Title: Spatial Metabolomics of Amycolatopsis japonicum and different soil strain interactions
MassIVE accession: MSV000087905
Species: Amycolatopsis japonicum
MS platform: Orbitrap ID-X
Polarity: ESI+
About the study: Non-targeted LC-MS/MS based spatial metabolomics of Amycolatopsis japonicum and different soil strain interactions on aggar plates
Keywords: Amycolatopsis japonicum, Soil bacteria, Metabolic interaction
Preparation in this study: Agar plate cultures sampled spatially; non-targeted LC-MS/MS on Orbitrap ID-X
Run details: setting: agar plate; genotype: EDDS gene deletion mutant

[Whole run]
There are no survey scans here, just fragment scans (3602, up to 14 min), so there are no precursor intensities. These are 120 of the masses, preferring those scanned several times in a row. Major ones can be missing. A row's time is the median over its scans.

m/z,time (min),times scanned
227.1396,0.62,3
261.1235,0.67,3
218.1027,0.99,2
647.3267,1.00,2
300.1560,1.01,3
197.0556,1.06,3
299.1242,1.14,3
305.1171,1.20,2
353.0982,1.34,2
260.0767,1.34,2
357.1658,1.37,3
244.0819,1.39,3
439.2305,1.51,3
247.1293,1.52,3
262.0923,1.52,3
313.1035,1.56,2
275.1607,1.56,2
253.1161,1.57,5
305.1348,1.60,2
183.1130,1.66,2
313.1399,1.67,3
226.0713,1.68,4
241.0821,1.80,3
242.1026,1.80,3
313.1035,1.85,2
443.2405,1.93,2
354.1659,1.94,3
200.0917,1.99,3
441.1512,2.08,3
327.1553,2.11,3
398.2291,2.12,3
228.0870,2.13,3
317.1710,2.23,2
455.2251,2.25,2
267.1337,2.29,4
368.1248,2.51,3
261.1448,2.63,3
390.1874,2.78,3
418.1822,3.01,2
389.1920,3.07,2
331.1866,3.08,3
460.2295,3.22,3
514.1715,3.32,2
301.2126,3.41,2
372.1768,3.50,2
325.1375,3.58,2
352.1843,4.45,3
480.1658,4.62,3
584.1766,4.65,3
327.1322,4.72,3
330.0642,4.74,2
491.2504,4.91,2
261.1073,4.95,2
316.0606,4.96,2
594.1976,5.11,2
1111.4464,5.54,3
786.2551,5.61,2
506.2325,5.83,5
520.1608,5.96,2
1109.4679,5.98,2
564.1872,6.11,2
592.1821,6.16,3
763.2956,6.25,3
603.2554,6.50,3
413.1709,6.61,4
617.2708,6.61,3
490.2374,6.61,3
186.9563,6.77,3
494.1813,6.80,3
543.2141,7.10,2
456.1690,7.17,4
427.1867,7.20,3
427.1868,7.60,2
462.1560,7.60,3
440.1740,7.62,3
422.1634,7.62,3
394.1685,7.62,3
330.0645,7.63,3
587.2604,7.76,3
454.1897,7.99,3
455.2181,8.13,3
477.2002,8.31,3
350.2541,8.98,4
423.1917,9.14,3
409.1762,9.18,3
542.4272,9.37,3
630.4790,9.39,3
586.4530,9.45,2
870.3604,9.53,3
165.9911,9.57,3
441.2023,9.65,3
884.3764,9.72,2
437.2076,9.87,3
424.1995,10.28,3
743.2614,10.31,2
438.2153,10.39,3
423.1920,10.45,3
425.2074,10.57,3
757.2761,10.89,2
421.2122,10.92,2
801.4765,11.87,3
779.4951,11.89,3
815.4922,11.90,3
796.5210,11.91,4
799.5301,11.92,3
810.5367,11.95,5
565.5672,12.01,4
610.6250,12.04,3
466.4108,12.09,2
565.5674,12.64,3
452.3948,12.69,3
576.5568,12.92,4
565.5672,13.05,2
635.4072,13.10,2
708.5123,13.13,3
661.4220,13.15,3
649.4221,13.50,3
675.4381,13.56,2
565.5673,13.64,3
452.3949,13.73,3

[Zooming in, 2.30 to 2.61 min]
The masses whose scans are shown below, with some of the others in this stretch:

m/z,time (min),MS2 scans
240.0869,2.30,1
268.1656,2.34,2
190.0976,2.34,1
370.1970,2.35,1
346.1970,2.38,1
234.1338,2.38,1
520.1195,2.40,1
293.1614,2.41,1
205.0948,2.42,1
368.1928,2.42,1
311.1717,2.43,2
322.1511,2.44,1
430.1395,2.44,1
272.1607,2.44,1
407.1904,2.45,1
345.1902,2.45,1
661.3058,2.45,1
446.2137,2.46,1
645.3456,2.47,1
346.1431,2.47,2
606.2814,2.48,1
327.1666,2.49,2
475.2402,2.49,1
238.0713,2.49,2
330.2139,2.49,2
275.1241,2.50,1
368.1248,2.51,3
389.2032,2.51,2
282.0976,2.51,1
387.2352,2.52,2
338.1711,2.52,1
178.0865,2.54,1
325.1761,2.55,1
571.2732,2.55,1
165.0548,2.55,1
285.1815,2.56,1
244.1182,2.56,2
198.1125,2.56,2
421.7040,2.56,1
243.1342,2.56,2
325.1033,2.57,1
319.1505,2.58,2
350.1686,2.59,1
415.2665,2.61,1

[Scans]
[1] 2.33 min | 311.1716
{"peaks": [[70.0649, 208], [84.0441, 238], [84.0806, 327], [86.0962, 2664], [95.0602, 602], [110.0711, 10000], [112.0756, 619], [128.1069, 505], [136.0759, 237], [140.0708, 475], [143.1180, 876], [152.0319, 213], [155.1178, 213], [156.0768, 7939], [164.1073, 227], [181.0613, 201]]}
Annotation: C14H23N4O4+; most likely C14H22N4O4 as [M+H]+. No structure assigned. Estimated probability 0.98.
Peak assignments: 86.0962 C5H12N+ | 95.0602 C5H7N2+ | 110.0711 C5H8N3+ | 128.1069 C7H14NO+ | 140.0708 C7H10NO2+ | 143.1180 C7H15N2O+ | 156.0768 C6H10N3O2+

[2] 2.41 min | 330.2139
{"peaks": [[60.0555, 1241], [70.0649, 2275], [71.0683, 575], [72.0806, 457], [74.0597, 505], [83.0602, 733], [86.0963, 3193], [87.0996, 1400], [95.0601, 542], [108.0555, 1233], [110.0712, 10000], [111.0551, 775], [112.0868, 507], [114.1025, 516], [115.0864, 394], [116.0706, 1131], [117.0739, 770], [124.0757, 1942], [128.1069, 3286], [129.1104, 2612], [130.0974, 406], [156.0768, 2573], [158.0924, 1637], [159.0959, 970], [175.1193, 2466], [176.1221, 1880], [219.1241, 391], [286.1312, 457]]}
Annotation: C14H28N5O4+; most likely C14H27N5O4 as [M+H]+. No structure assigned. A better scan would help confirm this. Estimated probability 0.92.
Peak assignments: 70.0649 C4H8N+ | 72.0806 C4H10N+ | 74.0597 C3H8NO+ | 83.0602 C4H7N2+ | 86.0963 C5H12N+ | 95.0601 C5H7N2+ | 108.0555 C5H6N3+ | 110.0712 C5H8N3+ | 111.0551 C5H7N2O+ | 112.0868 C5H10N3+ | 114.1025 C5H12N3+ | 116.0706 C5H10NO2+ | 124.0757 C7H10NO+ | 128.1069 C7H14NO+ | 130.0974 C5H12N3O+ | 156.0768 C6H10N3O2+ | 158.0924 C6H12N3O2+ | 175.1193 C6H15N4O2+

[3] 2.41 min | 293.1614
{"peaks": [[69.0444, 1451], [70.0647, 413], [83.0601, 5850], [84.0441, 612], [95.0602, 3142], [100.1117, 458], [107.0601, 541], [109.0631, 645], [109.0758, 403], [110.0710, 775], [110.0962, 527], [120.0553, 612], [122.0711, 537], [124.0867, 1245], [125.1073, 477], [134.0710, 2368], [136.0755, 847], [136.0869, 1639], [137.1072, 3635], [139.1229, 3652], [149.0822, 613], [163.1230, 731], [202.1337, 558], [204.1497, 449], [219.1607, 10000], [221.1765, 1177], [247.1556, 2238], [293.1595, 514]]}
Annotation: The ion is C14H21N4O3+. This ion alone may not settle the call. Estimated probability 0.91.
Peak assignments: 69.0444 C3H5N2+ | 70.0647 C4H8N+ | 83.0601 C4H7N2+ | 84.0441 C4H6NO+ | 95.0602 C5H7N2+ | 100.1117 C6H14N+ | 107.0601 C6H7N2+ | 109.0758 C6H9N2+ | 110.0710 C5H8N3+ | 110.0962 C7H12N+ | 120.0553 C6H6N3+ | 122.0711 C6H8N3+ | 124.0867 C6H10N3+ | 125.1073 C7H13N2+ | 134.0710 C7H8N3+ | 136.0755 C8H10NO+ | 136.0869 C7H10N3+ | 137.1072 C8H13N2+ | 139.1229 C8H15N2+ | 149.0822 C7H9N4+ | 163.1230 C10H15N2+ | 202.1337 C12H16N3+ | 204.1497 C12H18N3+ | 219.1607 C12H19N4+ | 221.1765 C12H21N4+ | 247.1556 C13H19N4O+ | 293.1595 precursor

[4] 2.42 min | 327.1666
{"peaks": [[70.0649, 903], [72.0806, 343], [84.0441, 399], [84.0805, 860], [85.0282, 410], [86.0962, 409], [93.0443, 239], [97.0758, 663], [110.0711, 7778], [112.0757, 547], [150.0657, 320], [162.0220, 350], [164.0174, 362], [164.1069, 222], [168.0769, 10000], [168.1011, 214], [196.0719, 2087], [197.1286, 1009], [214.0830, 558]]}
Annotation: C14H23N4O5+; most likely C14H22N4O5 as [M+H]+. No structure assigned. Estimated probability 0.98.
Peak assignments: 70.0649 C4H8N+ | 84.0805 C5H10N+ | 85.0282 C4H5O2+ | 86.0962 C5H12N+ | 97.0758 C5H9N2+ | 110.0711 C5H8N3+ | 168.0769 C7H10N3O2+ | 196.0719 C8H10N3O3+ | 197.1286 C10H17N2O2+ | 214.0830 C8H12N3O4+

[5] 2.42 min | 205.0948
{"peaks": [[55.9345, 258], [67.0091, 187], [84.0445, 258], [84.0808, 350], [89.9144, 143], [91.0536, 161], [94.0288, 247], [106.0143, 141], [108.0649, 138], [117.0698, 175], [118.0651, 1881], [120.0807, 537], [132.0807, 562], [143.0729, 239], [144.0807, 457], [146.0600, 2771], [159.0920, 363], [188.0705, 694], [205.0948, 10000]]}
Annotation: The ion is C9H14N2NaO2+. This ion alone may not settle the call. Estimated probability 0.94.
Peak assignments: 84.0445 C4H6NO+ | 84.0808 C5H10N+ | 91.0536 C7H7+ | 94.0288 C5H4NO+ | 117.0698 C9H9+ | 118.0651 C8H8N+ | 120.0807 C8H10N+ | 132.0807 C9H10N+ | 146.0600 C9H8NO+ | 205.0948 precursor

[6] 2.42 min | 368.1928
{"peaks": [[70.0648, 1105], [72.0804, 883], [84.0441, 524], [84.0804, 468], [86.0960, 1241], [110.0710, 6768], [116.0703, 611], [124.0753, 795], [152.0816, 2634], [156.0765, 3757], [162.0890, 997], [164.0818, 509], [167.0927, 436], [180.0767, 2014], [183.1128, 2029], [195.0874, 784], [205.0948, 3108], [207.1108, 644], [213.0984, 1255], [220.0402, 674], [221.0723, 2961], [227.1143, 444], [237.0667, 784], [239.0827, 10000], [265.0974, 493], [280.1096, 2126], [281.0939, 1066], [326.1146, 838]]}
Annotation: Tentative composition C16H26N5O5+. Estimated probability 0.58.
Peak assignments: 70.0648 C4H8N+ | 72.0804 C4H10N+ | 84.0441 C4H6NO+ | 84.0804 C5H10N+ | 86.0960 C5H12N+ | 110.0710 C5H8N3+ | 116.0703 C5H10NO2+ | 124.0753 C7H10NO+ | 152.0816 C7H10N3O+ | 156.0765 C6H10N3O2+ | 164.0818 C8H10N3O+ | 167.0927 C7H11N4O+ | 180.0767 C8H10N3O2+ | 183.1128 C9H15N2O2+ | 195.0874 C8H11N4O2+ | 213.0984 C8H13N4O3+ | 227.1143 C9H15N4O3+

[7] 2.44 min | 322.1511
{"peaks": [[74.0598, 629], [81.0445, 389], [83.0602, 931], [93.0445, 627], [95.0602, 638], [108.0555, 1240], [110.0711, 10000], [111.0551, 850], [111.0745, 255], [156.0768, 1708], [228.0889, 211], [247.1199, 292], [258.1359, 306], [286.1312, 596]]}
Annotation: C14H20N5O4+; most likely C14H19N5O4 as [M+H]+. No structure assigned. Estimated probability 0.87. Likely class: Carboxylic acids and derivatives.
Peak assignments: 74.0598 C3H8NO+ | 83.0602 C4H7N2+ | 93.0445 C5H5N2+ | 95.0602 C5H7N2+ | 108.0555 C5H6N3+ | 110.0711 C5H8N3+ | 111.0551 C5H7N2O+ | 156.0768 C6H10N3O2+

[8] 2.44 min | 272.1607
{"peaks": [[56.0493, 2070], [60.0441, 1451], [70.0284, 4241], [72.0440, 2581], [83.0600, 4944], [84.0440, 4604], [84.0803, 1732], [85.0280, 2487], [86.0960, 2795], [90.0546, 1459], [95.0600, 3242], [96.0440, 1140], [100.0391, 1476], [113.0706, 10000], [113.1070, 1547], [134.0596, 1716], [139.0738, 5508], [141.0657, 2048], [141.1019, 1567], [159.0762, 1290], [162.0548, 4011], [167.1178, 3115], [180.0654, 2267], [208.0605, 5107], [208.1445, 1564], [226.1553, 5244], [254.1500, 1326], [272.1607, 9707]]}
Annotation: Tentative composition C12H22N3O4+. Estimated probability 0.65.
Peak assignments: 56.0493 C3H6N+ | 60.0441 C2H6NO+ | 70.0284 C3H4NO+ | 72.0440 C3H6NO+ | 83.0600 C4H7N2+ | 84.0440 C4H6NO+ | 84.0803 C5H10N+ | 85.0280 C4H5O2+ | 86.0960 C5H12N+ | 90.0546 C3H8NO2+ | 95.0600 C5H7N2+ | 96.0440 C5H6NO+ | 100.0391 C4H6NO2+ | 113.0706 C5H9N2O+ | 113.1070 C6H13N2+ | 134.0596 C8H8NO+ | 139.0738 C6H9N3O+• | 141.0657 C6H9N2O2+ | 141.1019 C7H13N2O+ | 159.0762 C6H11N2O3+ | 162.0548 C9H8NO2+ | 167.1178 C9H15N2O+ | 180.0654 C9H10NO3+ | 208.1445 C11H18N3O+ | 226.1553 C11H20N3O2+ | 254.1500 C12H20N3O3+ | 272.1607 precursor

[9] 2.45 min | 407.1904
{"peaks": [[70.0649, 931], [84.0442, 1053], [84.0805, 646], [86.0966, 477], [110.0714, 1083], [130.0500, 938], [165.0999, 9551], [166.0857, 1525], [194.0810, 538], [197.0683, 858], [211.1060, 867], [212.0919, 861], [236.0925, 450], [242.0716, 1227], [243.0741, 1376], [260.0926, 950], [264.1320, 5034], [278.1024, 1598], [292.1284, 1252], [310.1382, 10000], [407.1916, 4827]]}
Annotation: C17H28N4NaO6+; most likely C17H28N4O6 as [M+Na]+. No structure assigned. Estimated probability 0.99. Likely class: Carboxylic acids and derivatives.
Peak assignments: 70.0649 C4H8N+ | 84.0442 C4H6NO+ | 84.0805 C5H10N+ | 86.0966 C5H12N+ | 110.0714 C5H8N3+ | 130.0500 C5H8NO3+ | 165.0999 C7H14N2NaO+ | 166.0857 C9H12NO2+ | 194.0810 C10H12NO3+ | 197.0683 C10H10N2NaO+ | 211.1060 C8H16N2NaO3+ | 212.0919 C10H14NO4+ | 236.0925 C12H14NO4+ | 243.0741 C11H12N2NaO3+ | 260.0926 C14H14NO4+ | 264.1320 C11H19N3NaO3+ | 278.1024 C14H16NO5+ | 292.1284 C14H18N3O4+ | 310.1382 C12H21N3NaO5+ | 407.1916 precursor
Chance of each structure for C17H28N4O6 [M+Na]+: CC(=O)NCCCCC(NC(=O)CNC(C)=O)C(=O)N1CCCC1C(=O)O (in silico): 0.10 | CC(=O)NCCCCC(NC(=O)C(C)NC=O)C(=O)N1CCCC1C(=O)O (in silico): 0.03 | not listed: 0.87

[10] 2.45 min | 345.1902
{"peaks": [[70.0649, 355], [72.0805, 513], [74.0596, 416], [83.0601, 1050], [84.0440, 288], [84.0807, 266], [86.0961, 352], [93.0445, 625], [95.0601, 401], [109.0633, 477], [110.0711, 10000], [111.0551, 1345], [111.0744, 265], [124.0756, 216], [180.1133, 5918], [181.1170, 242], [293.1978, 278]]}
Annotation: Low-mass fragments fit 111.0551 C5H7N2O+, 110.0711 C5H8N3+, 93.0445 C5H5N2+, 83.0601 C4H7N2+, 72.0805 C4H10N+. Possible markers: 110.0711 (histidine immonium). No formula scored well. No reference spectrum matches.

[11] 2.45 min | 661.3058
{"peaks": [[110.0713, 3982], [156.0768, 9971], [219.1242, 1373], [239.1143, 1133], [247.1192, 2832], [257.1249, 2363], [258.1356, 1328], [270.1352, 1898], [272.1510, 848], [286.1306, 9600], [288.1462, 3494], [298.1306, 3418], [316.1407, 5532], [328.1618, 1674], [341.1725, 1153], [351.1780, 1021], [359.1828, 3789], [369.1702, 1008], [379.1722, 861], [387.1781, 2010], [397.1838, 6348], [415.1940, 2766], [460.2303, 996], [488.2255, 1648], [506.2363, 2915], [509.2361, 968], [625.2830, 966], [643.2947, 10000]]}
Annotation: Mass differences fit H2O to 643.2947. Tentative formulas, best first: C34H39F2N8O4+, score 0.83; C36H45N4O6S+, score 0.17. If right, neutral C34H38F2N8O4, [M+H]+. Assuming C34H39F2N8O4+: assigned ions: 643.2947 C34H37F2N8O3+, 625.2830 C34H35F2N8O2+, 397.1838 C22H23F2N4O+, 387.1781 C18H23N6O4+, 369.1702 C23H21N4O+, 351.1780 C15H23N6O4+, 328.1618 C19H20F2N3+, 156.0768 C6H10N3O2+, 110.0713 C5H8N3+. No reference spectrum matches.

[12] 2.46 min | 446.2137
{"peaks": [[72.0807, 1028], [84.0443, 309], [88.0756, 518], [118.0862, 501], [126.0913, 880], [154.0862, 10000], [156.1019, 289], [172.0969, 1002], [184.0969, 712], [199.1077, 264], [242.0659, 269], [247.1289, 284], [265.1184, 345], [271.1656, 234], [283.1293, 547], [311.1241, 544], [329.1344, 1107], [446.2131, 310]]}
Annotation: Tentative formulas, best first: C19H32N3O9+, score 0.65. If right, neutral C19H31N3O9, [M+H]+. Assuming C19H32N3O9+: assigned ions: 329.1344 C14H21N2O7+, 311.1241 C14H19N2O6+, 283.1293 C13H19N2O5+, 184.0969 C9H14NO3+, 172.0969 C8H14NO3+, 154.0862 C8H12NO2+, 126.0913 C7H12NO+, 118.0862 C5H12NO2+, 88.0756 C4H10NO+, 72.0807 C4H10N+. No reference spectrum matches.

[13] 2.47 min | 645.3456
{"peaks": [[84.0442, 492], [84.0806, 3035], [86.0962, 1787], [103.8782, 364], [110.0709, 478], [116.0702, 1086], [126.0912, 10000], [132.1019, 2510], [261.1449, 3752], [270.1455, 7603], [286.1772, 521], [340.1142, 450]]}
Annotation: Low-mass fragments fit 132.1019 C6H14NO2+, 126.0912 C7H12NO+, 116.0702 C5H10NO2+, 86.0962 C5H12N+, 84.0806 C5H10N+. Possible markers: 86.0962 (leucine or isoleucine immonium), 84.0806 (lysine or pipecolate immonium). No formula scored well. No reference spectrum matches.

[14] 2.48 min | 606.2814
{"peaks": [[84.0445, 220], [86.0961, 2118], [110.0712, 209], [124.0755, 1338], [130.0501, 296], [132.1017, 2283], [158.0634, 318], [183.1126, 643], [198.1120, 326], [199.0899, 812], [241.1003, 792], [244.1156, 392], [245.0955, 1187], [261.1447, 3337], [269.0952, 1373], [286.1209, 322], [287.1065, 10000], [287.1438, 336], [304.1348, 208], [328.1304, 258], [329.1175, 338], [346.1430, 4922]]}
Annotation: Low-mass fragments fit 132.1017 C6H14NO2+, 124.0755 C7H10NO+, 86.0961 C5H12N+. Possible markers: 86.0961 (leucine or isoleucine immonium). No formula scored well. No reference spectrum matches.

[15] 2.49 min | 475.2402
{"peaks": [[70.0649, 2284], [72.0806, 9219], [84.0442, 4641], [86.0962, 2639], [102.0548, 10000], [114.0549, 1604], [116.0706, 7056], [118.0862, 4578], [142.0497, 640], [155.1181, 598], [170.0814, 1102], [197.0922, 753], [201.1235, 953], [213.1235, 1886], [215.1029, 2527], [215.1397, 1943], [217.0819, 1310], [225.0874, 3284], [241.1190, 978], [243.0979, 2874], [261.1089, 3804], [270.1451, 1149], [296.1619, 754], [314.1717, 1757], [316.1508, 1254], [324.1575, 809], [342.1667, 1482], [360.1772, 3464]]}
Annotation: C20H35N4O9+; most likely C20H34N4O9 as [M+H]+. No structure assigned. Estimated probability 0.97.
Peak assignments: 70.0649 C4H8N+ | 72.0806 C4H10N+ | 84.0442 C4H6NO+ | 86.0962 C5H12N+ | 102.0548 C4H8NO2+ | 114.0549 C5H8NO2+ | 116.0706 C5H10NO2+ | 118.0862 C5H12NO2+ | 142.0497 C6H8NO3+ | 155.1181 C8H15N2O+ | 170.0814 C8H12NO3+ | 197.0922 C9H13N2O3+ | 201.1235 C9H17N2O3+ | 213.1235 C10H17N2O3+ | 215.1029 C9H15N2O4+ | 215.1397 C10H19N2O3+ | 217.0819 C8H13N2O5+ | 225.0874 C10H13N2O4+ | 241.1190 C11H17N2O4+ | 243.0979 C10H15N2O5+ | 261.1089 C10H17N2O6+ | 270.1451 C12H20N3O4+ | 314.1717 C14H24N3O5+ | 316.1508 C13H22N3O6+ | 342.1667 C15H24N3O6+ | 360.1772 C15H26N3O7+

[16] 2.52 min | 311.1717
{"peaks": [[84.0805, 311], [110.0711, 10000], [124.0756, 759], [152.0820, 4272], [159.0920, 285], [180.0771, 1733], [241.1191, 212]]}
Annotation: C14H23N4O4+; most likely C14H22N4O4 as [M+H]+. No structure assigned. Estimated probability 0.98.
Peak assignments: 110.0711 C5H8N3+ | 124.0756 C7H10NO+ | 152.0820 C7H10N3O+ | 180.0771 C8H10N3O2+

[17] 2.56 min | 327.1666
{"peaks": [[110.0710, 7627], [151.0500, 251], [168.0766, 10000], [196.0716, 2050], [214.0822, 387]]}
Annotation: C14H23N4O5+; most likely C14H22N4O5 as [M+H]+. No structure assigned. Estimated probability 0.99.
Peak assignments: 110.0710 C5H8N3+ | 168.0766 C7H10N3O2+ | 196.0716 C8H10N3O3+

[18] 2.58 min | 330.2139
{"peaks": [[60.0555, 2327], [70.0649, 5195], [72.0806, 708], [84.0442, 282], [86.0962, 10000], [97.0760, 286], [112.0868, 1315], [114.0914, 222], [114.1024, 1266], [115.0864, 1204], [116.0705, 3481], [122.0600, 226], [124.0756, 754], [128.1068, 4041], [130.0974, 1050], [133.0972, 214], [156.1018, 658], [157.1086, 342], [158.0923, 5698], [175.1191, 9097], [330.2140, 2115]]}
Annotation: C14H28N5O4+; most likely C14H27N5O4 as [M+H]+. No structure assigned. Estimated probability 0.99.
Peak assignments: 70.0649 C4H8N+ | 72.0806 C4H10N+ | 86.0962 C5H12N+ | 112.0868 C5H10N3+ | 114.1024 C5H12N3+ | 115.0864 C5H11N2O+ | 116.0705 C5H10NO2+ | 124.0756 C7H10NO+ | 128.1068 C7H14NO+ | 130.0974 C5H12N3O+ | 156.1018 C8H14NO2+ | 158.0923 C6H12N3O2+ | 175.1191 C6H15N4O2+ | 330.2140 precursor

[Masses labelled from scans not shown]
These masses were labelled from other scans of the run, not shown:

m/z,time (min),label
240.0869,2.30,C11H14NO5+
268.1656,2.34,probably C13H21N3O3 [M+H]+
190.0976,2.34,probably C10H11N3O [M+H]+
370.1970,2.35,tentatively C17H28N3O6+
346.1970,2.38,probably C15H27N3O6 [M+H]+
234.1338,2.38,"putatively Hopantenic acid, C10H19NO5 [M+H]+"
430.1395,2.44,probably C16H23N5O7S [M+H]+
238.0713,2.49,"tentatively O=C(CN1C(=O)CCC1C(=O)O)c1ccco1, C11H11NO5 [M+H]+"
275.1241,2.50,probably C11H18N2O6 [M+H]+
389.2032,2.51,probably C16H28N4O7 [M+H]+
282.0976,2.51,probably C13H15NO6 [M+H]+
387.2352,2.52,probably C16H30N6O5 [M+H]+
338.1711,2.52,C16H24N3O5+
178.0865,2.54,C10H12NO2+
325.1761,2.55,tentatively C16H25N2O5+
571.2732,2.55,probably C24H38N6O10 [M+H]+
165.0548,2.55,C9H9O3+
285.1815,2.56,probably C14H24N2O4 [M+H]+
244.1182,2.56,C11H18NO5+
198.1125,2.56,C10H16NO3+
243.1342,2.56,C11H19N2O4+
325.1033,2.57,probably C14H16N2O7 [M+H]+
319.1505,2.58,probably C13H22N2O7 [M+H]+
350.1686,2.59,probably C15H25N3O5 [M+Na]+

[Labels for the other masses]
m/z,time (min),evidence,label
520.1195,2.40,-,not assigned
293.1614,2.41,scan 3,probably C14H21N4O3+
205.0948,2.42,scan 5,probably C9H14N2NaO2+
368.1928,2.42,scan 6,tentatively C16H26N5O5+
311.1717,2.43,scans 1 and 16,probably C14H22N4O4 [M+H]+
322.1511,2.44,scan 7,probably C14H19N5O4 [M+H]+
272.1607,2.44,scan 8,tentatively C12H22N3O4+
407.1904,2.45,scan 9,probably C17H28N4O6 [M+Na]+
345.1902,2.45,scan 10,not assigned
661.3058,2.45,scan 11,not assigned
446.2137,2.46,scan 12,not assigned
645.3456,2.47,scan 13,not assigned
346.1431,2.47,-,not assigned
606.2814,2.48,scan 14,not assigned
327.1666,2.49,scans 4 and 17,probably C14H22N4O5 [M+H]+
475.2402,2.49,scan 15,probably C20H34N4O9 [M+H]+
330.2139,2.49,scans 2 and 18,probably C14H27N5O4 [M+H]+
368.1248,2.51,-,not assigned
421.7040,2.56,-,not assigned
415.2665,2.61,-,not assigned